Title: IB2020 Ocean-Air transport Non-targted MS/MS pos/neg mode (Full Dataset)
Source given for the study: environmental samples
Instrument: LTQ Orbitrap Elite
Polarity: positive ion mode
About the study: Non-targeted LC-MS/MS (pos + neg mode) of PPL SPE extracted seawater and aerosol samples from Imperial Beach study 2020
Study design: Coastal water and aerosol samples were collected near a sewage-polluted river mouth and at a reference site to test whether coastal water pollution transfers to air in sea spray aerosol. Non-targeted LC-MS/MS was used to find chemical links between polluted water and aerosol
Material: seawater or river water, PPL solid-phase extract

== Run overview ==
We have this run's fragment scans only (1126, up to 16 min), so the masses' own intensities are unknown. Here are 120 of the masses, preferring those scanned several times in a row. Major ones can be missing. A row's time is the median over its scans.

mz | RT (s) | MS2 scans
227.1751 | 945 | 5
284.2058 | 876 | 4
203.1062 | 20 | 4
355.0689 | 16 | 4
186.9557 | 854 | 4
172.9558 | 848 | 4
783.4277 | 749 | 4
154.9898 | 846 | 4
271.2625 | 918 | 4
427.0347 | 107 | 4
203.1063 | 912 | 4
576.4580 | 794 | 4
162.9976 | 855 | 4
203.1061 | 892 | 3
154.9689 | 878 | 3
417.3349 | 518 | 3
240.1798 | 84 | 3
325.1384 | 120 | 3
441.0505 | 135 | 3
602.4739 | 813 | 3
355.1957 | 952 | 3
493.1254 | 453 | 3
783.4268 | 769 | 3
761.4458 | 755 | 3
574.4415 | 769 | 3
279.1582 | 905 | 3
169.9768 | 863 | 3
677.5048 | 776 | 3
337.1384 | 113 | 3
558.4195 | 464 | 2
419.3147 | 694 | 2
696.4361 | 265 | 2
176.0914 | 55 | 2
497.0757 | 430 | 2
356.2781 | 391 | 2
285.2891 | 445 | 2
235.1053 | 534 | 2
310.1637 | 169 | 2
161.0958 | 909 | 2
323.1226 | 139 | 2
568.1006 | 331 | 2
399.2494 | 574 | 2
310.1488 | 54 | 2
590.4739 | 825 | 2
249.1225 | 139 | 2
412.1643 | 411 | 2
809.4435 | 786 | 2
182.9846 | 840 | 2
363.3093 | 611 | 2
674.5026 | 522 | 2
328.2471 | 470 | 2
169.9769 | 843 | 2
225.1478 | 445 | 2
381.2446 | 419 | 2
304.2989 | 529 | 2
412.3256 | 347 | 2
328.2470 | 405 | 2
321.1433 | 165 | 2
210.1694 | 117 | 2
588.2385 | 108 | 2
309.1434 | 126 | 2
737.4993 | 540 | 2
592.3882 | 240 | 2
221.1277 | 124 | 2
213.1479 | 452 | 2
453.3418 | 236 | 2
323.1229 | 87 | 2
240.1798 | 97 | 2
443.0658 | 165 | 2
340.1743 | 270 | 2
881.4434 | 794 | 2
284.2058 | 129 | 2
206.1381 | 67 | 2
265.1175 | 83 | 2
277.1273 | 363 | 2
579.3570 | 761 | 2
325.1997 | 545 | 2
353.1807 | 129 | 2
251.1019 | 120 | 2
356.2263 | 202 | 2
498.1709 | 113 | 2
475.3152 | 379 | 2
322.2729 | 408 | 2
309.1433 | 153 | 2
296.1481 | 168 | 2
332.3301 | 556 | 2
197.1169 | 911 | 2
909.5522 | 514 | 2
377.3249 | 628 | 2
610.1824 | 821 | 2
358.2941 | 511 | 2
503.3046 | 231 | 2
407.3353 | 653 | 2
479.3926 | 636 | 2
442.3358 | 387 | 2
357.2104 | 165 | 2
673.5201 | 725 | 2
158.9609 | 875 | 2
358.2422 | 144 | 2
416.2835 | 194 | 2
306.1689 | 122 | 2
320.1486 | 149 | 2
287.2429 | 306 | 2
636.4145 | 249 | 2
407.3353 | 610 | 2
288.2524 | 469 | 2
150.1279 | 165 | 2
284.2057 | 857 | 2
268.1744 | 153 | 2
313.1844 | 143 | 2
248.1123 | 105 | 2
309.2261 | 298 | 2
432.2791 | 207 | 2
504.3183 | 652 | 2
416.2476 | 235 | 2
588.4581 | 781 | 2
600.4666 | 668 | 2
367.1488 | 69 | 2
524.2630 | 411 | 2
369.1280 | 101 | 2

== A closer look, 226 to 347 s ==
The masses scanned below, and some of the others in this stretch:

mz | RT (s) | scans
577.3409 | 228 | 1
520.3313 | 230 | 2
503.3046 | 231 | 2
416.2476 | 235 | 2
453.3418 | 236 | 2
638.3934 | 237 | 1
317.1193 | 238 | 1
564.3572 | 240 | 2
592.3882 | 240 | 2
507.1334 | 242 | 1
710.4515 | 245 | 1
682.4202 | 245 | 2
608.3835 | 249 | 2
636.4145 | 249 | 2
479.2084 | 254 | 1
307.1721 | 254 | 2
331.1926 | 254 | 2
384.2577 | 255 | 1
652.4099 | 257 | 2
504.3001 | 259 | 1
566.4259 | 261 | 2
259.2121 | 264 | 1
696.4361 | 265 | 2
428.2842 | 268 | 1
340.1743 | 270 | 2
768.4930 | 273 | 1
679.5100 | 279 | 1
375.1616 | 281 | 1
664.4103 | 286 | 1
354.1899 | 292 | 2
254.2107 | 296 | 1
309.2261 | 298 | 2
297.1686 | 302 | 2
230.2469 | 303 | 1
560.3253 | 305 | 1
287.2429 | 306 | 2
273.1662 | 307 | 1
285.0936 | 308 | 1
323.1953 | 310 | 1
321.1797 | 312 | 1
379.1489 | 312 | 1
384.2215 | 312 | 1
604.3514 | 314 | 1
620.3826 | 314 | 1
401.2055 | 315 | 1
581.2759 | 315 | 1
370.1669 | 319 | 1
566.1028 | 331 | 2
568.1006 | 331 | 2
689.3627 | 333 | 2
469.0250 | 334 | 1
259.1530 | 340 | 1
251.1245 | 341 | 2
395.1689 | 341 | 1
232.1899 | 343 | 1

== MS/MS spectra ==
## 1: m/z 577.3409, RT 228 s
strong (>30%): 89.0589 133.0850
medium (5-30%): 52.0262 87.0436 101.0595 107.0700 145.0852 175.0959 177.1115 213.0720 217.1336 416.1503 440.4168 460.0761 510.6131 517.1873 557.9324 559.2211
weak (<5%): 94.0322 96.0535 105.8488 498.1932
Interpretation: Likely formula C25H52O14 ([M+H]+, ion C25H53O14+). (p = 0.89).
Peak assignments:
  87.0436 C4H7O2+
  89.0589 C4H9O2+
  101.0595 C5H9O2+
  107.0700 C4H11O3+
  133.0850 C6H13O3+
  145.0852 C7H13O3+
  175.0959 C8H15O4+
  177.1115 C8H17O4+

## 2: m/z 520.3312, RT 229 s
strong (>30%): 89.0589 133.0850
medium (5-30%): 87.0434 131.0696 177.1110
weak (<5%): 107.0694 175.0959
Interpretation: Putatively undecaethylene glycol (C22H46O12, [M+NH4]+): OCCOCCOCCOCCOCCOCCOCCOCCOCCOCCOCCO.
Peak assignments:
  87.0434 C4H7O2+
  89.0589 C4H9O2+ from *CCOCCO
  131.0696 C6H11O3+
  133.0850 C6H13O3+ from *CCOCCOCCO
  175.0959 C8H15O4+
  177.1110 C8H17O4+ from *CCOCCOCCOCCO

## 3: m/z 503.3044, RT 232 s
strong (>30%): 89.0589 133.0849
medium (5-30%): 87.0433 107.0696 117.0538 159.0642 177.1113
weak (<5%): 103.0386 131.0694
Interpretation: Comes out with scan 2, and together they fit one molecule, C22H46O12, as [M+NH4]+ there and [M+H]+ here. [M+H]+, C22H46O12, C(O)COCCOCCOCCOCCOCCOCCOCCOCCOCCOCCO, undecaethylene glycol [level 2].
Peak assignments:
  87.0433 C4H7O2+
  89.0589 C4H9O2+ from *CCOCCO
  107.0696 C4H11O3+ from *OCCOCCO
  131.0694 C6H11O3+
  133.0849 C6H13O3+ from *CCOCCOCCO
  177.1113 C8H17O4+ from *CCOCCOCCOCCO

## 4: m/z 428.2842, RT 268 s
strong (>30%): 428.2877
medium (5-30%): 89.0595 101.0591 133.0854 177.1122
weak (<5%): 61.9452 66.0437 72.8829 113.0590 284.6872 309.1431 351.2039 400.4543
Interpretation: Small ions: 133.0854 C6H13O3+, 113.0590 C6H9O2+, 101.0591 C5H9O2+, 89.0595 C4H9O2+. Possible markers: 133.0854 (polyethylene glycol unit), 89.0595 (polyethylene glycol unit). Formula candidates: C19H42NO9+, score 0.33. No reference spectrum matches.

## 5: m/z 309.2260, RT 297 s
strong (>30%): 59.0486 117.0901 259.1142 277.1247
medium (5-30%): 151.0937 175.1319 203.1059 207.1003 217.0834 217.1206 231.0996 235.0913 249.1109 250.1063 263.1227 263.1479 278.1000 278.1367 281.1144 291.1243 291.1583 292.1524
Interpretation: [M+H]+ of C15H32O6; probably PPG (5), CC(O)COC(C)COC(C)COC(C)COC(C)CO or a near isomer. (p = 0.75).
Peak assignments:
  59.0486 C3H7O+
  117.0901 C6H13O2+
  175.1319 C9H19O3+
Ranked candidates for C15H32O6 [M+H]+:
  PPG (5), CC(O)COC(C)COC(C)COC(C)COC(C)CO: 0.43
  CC(O)COC(C)COCC(C)OCC(C)OCC(C)O: 0.07
  CC(O)COCC(C)OC(C)COCC(C)OC(C)CO: 0.03
  not listed: 0.47

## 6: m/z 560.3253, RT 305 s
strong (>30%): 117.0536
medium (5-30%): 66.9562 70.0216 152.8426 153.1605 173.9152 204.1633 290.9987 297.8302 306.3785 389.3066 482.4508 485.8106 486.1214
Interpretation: Likely formula C24H46O13 ([M+NH4]+, ion C24H50NO13+). A better scan would help confirm this. (p = 0.92).
Peak assignments:
  117.0536 C5H9O3+
Ranked candidates for C24H46O13 [M+NH4]+:
  CCOC(=O)CCOCCOCCOCCOCCOCCOCCOCCOCCOCC(=O)OC: 0.09
  COC(=O)CCCOCCOCCOCCOCCOCCOCCOCCOCCOCC(=O)OC (in silico): 0.04
  COC(=O)COCCOCCOCCOCCOCCOCCOCCOCCOCCOCC(C)=O (in silico): 0.03
  not listed: 0.84

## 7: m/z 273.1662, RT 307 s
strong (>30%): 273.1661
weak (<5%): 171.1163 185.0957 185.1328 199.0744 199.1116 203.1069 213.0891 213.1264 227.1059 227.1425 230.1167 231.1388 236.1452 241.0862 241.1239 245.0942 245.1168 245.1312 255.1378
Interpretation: Composition C12H26NaO5+; not identified further. Another ion of the same compound would help confirm this.

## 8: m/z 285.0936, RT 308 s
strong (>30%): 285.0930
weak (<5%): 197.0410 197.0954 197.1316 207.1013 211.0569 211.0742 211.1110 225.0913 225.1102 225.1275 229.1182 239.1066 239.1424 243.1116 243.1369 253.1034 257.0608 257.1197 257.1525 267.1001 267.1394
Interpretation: Probably not a sample metabolite as such: calcium adduct ion, CaC11H21N2O2S+. (p = 0.57)

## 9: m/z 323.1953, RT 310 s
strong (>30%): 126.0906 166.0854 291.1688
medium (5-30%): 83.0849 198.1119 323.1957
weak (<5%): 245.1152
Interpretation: Composition C17H27N2O4+; not identified further. A better scan would help confirm this. (p = 0.94).
Peak assignments:
  83.0849 C6H11+
  126.0906 C7H12NO+
  166.0854 C9H12NO2+
  198.1119 C10H16NO3+
  291.1688 C16H23N2O3+ loss of CH4O
  323.1957 precursor

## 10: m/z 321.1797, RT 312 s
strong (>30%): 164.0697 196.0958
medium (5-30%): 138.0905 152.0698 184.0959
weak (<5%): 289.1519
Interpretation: Composition C17H25N2O4+; not identified further. A better scan would help confirm this. (p = 0.93).
Peak assignments:
  138.0905 C8H12NO+
  152.0698 C8H10NO2+
  164.0697 C9H10NO2+
  184.0959 C9H14NO3+
  196.0958 C10H14NO3+
  289.1519 C16H21N2O3+ loss of CH4O

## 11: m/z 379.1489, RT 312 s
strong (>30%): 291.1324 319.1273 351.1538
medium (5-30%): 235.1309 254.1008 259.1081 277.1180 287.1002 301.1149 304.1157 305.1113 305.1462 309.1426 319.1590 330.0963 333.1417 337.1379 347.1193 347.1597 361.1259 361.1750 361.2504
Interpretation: Best ion formula, uncertain: C18H23N2O7+. (p = 0.82).
Peak assignments:
  235.1309 C14H19O3+
  254.1008 C12H16NO5+
  287.1002 C15H15N2O4+ loss of C3H8O3
  291.1324 C15H19N2O4+ loss of C3H4O3
  304.1157 C16H18NO5+ loss of C2H5NO2
  305.1113 C15H17N2O5+ loss of C3H6O2
  309.1426 C15H21N2O5+ loss of C3H2O2
  319.1273 C16H19N2O5+ loss of C2H4O2
  333.1417 C17H21N2O5+ loss of CH2O2
  337.1379 C16H21N2O6+ loss of C2H2O
  351.1538 C17H23N2O6+ loss of CO

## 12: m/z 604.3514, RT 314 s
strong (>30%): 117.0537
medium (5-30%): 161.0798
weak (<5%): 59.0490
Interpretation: Best ion formula, uncertain: C26H54NO14+. Another ion of the same compound would help confirm this. (p = 0.66).
Peak assignments:
  117.0537 C5H9O3+
  161.0798 C7H13O4+

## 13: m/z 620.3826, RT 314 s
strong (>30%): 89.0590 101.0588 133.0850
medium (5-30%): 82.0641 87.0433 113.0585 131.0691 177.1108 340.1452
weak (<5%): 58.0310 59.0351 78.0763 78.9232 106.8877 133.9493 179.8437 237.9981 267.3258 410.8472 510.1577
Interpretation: [M+NH4]+ of C27H54O14; best candidate, uncertain: CCOC(=O)CCOCCOCCOCCOCCOCCOCCOCCOCCOCCOCCOCCO. (p = 0.50).
Peak assignments:
  87.0433 C4H7O2+
  89.0590 C4H9O2+
  101.0588 C5H9O2+
  113.0585 C6H9O2+
  131.0691 C6H11O3+
  133.0850 C6H13O3+
  177.1108 C8H17O4+
Ranked candidates for C27H54O14 [M+NH4]+:
  CCOC(=O)CCOCCOCCOCCOCCOCCOCCOCCOCCOCCOCCOCCO: 0.50
  CCC(=O)OCCOCCOCCOCCOCCOCCOCCOCCOCCOCCOCCOCCO (in silico): 0.03
  not listed: 0.47

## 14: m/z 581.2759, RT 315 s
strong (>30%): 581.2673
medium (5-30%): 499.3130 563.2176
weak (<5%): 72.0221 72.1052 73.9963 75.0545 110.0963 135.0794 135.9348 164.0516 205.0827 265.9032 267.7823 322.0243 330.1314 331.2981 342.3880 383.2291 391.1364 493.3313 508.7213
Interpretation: Small ions: 135.0794 C9H11O+, 75.0545 C2H7N2O+. Formula: undetermined. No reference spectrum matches.

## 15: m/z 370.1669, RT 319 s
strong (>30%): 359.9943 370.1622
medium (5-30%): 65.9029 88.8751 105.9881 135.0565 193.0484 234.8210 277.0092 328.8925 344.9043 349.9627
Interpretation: Best ion formula, uncertain: C18H28NO5S+. A better scan would help confirm this.

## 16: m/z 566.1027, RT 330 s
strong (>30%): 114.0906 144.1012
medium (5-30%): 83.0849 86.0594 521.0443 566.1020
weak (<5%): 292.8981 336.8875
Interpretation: Small ions: 144.1012 C7H14NO2+, 114.0906 C6H12NO+, 86.0594 C4H8NO+, 83.0849 C6H11+. Formula: undetermined. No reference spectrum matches.

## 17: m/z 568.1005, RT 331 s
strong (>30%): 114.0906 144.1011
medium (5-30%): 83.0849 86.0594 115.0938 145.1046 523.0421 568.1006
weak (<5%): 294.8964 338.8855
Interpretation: Small ions: 144.1011 C7H14NO2+, 114.0906 C6H12NO+, 86.0594 C4H8NO+, 83.0849 C6H11+. Formula: undetermined. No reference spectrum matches.

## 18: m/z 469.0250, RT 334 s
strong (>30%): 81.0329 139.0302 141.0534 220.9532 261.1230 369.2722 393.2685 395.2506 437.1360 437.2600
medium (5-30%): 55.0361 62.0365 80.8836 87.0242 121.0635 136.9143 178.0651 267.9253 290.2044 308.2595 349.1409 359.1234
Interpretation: Small ions: 141.0534 C7H9O3+, 121.0635 C8H9O+, 81.0329 C5H5O+. Formula: undetermined. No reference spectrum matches.

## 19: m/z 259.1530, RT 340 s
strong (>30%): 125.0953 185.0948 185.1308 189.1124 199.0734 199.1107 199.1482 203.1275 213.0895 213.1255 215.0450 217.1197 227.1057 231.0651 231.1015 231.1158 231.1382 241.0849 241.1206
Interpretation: Composition C13H23O5+; not identified further. A better scan would help confirm this.

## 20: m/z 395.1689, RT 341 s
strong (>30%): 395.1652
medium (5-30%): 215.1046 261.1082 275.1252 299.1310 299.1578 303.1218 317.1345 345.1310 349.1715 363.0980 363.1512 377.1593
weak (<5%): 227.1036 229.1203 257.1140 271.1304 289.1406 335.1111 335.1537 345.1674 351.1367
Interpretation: Likely formula C20H26O8 ([M+H]+, ion C20H27O8+).

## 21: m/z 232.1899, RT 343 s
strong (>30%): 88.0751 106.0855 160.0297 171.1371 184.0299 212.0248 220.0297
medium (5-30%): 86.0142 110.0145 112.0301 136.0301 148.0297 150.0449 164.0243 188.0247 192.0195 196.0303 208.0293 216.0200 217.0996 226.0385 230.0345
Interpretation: Composition C12H26NO3+; not identified further. A better scan would help confirm this.

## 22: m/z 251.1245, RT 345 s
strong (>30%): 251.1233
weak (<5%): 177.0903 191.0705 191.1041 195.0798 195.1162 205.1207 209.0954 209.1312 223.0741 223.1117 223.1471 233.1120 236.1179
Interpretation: Best ion formula, uncertain: C12H20NaO4+. A better scan would help confirm this.

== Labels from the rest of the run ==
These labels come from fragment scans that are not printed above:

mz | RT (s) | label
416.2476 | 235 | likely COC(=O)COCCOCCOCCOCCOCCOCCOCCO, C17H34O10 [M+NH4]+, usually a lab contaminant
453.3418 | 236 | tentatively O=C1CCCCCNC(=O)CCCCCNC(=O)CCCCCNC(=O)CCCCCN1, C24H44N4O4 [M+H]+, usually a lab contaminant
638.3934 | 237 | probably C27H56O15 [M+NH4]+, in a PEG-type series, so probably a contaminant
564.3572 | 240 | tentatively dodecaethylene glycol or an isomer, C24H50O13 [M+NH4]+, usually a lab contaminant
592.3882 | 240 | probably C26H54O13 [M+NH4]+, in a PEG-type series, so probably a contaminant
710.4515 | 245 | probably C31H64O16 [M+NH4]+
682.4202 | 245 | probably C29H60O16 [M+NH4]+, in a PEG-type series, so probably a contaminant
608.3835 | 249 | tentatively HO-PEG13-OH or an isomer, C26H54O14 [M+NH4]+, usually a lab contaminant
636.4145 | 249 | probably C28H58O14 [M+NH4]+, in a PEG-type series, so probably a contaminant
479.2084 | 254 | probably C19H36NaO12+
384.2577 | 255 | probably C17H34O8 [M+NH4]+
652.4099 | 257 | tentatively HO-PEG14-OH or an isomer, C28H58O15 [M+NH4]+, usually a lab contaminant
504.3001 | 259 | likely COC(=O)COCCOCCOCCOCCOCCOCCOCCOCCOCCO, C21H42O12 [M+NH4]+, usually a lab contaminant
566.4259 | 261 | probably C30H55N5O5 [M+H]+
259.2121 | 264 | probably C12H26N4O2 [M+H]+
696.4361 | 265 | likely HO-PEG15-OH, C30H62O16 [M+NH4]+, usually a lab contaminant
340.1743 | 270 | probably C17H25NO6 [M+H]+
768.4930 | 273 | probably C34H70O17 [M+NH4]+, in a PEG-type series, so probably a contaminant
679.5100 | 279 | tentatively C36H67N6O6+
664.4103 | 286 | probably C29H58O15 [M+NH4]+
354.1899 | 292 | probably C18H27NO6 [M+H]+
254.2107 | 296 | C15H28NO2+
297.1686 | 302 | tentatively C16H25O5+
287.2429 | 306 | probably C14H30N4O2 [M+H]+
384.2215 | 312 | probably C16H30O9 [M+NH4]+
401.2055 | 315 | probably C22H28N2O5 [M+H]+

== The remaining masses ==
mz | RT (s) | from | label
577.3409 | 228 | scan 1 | probably C25H52O14 [M+H]+
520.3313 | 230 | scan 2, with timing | probably [M+NH4]+ of the molecule that gives 503.3046 (putatively undecaethylene glycol), usually a lab contaminant
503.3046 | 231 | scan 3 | putatively undecaethylene glycol, C22H46O12 [M+H]+, usually a lab contaminant
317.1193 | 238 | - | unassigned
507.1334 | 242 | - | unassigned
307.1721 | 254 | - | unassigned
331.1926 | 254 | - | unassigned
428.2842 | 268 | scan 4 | unassigned
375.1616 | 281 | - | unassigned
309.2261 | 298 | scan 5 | likely PPG (5) or an isomer, C15H32O6 [M+H]+, usually a lab contaminant
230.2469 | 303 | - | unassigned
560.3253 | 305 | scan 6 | probably C24H46O13 [M+NH4]+
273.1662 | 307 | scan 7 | probably C12H26NaO5+
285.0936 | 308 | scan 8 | probably a calcium adduct ion
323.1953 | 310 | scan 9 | probably C17H27N2O4+
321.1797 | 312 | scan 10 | probably C17H25N2O4+
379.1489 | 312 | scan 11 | tentatively C18H23N2O7+
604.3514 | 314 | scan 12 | tentatively C26H54NO14+
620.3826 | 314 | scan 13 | tentatively CCOC(=O)CCOCCOCCOCCOCCOCCOCCOCCOCCOCCOCCOCCO, C27H54O14 [M+NH4]+, usually a lab contaminant
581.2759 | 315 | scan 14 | unassigned
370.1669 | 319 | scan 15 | tentatively C18H28NO5S+
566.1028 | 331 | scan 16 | unassigned
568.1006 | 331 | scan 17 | unassigned
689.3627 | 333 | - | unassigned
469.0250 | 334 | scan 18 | unassigned
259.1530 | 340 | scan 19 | probably C13H23O5+
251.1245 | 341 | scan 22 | tentatively C12H20NaO4+
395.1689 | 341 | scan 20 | probably C20H26O8 [M+H]+
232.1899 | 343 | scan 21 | probably C12H26NO3+

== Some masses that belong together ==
- At 231 s, 2 masses probably come from one molecule, putatively undecaethylene glycol (C22H46O12), usually a lab contaminant: 503.3046 [M+H]+ and 520.3313 [M+NH4]+.